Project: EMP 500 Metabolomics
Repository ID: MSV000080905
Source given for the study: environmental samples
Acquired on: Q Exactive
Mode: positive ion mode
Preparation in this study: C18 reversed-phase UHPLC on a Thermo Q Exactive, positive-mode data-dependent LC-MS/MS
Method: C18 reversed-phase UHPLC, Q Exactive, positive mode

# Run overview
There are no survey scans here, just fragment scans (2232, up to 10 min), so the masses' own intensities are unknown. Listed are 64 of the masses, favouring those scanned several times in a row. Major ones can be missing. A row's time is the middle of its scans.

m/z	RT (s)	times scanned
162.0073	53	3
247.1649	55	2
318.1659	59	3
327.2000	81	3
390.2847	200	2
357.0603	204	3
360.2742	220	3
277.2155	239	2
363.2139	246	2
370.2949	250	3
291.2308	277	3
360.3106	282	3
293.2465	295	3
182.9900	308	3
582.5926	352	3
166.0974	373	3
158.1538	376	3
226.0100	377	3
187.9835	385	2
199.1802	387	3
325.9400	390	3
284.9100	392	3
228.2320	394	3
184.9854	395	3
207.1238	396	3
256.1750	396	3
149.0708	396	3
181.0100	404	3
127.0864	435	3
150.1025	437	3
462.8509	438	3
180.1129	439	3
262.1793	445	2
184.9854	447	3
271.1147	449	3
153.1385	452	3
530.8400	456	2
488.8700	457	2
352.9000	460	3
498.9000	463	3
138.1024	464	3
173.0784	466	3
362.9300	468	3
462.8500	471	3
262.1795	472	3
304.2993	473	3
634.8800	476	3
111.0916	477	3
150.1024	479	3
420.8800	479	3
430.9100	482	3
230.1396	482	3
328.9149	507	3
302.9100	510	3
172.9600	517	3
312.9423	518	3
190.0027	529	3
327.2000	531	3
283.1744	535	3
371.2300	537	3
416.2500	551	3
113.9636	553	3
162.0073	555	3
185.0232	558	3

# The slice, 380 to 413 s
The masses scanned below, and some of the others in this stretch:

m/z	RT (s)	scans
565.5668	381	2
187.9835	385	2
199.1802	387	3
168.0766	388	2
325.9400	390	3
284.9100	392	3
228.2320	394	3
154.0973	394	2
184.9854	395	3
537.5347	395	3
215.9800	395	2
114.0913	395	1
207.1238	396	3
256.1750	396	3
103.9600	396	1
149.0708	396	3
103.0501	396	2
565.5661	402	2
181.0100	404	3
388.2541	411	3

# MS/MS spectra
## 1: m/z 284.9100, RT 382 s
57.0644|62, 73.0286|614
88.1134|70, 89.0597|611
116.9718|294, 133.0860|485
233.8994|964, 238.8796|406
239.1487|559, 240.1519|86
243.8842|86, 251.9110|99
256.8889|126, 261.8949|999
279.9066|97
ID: Likely inorganic or metal-containing ion. (p = 0.80)

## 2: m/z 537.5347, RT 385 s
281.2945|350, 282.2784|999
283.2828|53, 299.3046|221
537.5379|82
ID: Tentatively N-[2-(hexadecanoylamino)ethyl]hexadecanamide, CCCCCCCCCCCCCCCC(=O)NCCNC(=O)CCCCCCCCCCCCCCC or a related isomer (C34H68N2O2, [M+H]+). (p = 0.68). Likely class: Fatty Acyls.
Annotated peaks: 537.5379 = C34H69N2O2+ precursor; 299.3046 = C18H39N2O+; 282.2784 = C18H36NO+; 281.2945 = C18H37N2+

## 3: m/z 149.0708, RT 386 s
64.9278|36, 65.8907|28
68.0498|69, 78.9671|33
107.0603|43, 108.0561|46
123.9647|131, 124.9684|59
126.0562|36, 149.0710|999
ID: C8H9N2O+; most likely C8H8N2O as [M+H]+. No structure assigned.

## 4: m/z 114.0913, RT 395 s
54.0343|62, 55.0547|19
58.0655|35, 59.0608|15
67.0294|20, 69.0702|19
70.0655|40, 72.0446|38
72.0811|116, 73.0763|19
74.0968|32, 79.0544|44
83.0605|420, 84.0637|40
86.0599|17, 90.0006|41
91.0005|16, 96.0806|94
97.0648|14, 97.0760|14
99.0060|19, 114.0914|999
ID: C6H12NO+; most likely C6H11NO as [M+H]+. No structure assigned.

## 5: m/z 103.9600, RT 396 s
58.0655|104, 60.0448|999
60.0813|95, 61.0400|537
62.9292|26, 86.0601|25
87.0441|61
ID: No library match. No confident formula.

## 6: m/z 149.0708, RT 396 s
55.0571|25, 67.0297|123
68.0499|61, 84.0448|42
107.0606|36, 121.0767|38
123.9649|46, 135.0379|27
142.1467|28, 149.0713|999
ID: C8H9N2O+; most likely C8H8N2O as [M+H]+. No structure assigned. (p = 0.86).
Chance of each structure for C8H8N2O [M+H]+: 3,4-dihydro-1H-quinoxalin-2-one, O=C1CNc2ccccc2N1: 15%; 1-(1-prop-2-ynylimidazol-2-yl)ethanone, C#CCn1ccnc1C(C)=O: 14%; 1-pyrrol-1-yl-3H-pyrrol-2-one, O=C1CC=CN1n1cccc1: 11%; something else: 60%
Annotated peaks: 149.0713 = C8H9N2O+ precursor; 121.0767 = C7H9N2+; 107.0606 = C6H7N2+; 84.0448 = C4H6NO+; 68.0499 = C4H6N+; 67.0297 = C3H3N2+

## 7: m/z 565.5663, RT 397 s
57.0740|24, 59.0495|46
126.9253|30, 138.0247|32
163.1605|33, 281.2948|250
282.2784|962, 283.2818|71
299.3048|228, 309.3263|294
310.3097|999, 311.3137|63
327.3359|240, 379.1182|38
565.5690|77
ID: [M+H]+ of C36H72N2O2; probably N-[2-(hexadecanoylamino)ethyl]octadecanamide, CCCCCCCCCCCCCCCCCC(=O)NCCNC(=O)CCCCCCCCCCCCCCC or a near isomer. (p = 0.73). Likely class: Fatty Acyls.
Annotated peaks: 565.5690 = C36H73N2O2+ precursor; 327.3359 = C20H43N2O+; 310.3097 = C20H40NO+; 309.3263 = C20H41N2+; 299.3048 = C18H39N2O+; 282.2784 = C18H36NO+; 281.2948 = C18H37N2+; 59.0495 = C3H7O+

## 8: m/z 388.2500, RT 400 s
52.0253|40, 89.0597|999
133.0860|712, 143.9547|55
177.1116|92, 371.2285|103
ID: Likely Octaethylene glycol, OCCOCCOCCOCCOCCOCCOCCOCCO (C16H34O9, [M+NH4]+). (p = 0.89). Likely class: Organooxygen compounds.
Chance of each structure for C16H34O9 [M+NH4]+: Octaethylene glycol, OCCOCCOCCOCCOCCOCCOCCOCCO: 89%; something else: 11%
Annotated peaks: 371.2285 = C16H35O9+; 177.1116 = C8H17O4+ from *CCOCCOCCOCCO; 133.0860 = C6H13O3+ from *CCOCCOCCO; 89.0597 = C4H9O2+ from *CCOCCO

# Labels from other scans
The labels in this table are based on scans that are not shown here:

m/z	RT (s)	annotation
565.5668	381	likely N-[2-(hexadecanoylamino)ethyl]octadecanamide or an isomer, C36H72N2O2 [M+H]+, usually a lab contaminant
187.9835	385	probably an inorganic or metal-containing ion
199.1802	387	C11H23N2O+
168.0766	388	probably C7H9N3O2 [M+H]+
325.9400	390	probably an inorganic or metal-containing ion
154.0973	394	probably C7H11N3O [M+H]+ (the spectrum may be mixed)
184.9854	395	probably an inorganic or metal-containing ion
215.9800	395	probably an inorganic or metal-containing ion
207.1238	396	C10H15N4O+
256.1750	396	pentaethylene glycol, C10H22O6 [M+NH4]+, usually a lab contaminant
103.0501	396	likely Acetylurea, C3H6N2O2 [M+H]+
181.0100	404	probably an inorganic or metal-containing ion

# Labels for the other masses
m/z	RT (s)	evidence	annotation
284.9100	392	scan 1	probably an inorganic or metal-containing ion
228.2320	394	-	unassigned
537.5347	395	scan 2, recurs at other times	tentatively N-[2-(hexadecanoylamino)ethyl]hexadecanamide or an isomer, C34H68N2O2 [M+H]+, usually a lab contaminant (perhaps background, or a peak's tail)
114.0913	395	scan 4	probably C6H11NO [M+H]+
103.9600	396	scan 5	unassigned
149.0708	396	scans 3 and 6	probably C8H8N2O [M+H]+
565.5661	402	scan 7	likely N-[2-(hexadecanoylamino)ethyl]octadecanamide or an isomer, C36H72N2O2 [M+H]+, usually a lab contaminant
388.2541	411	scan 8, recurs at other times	likely Octaethylene glycol, C16H34O9 [M+NH4]+, usually a lab contaminant (perhaps background, or a peak's tail)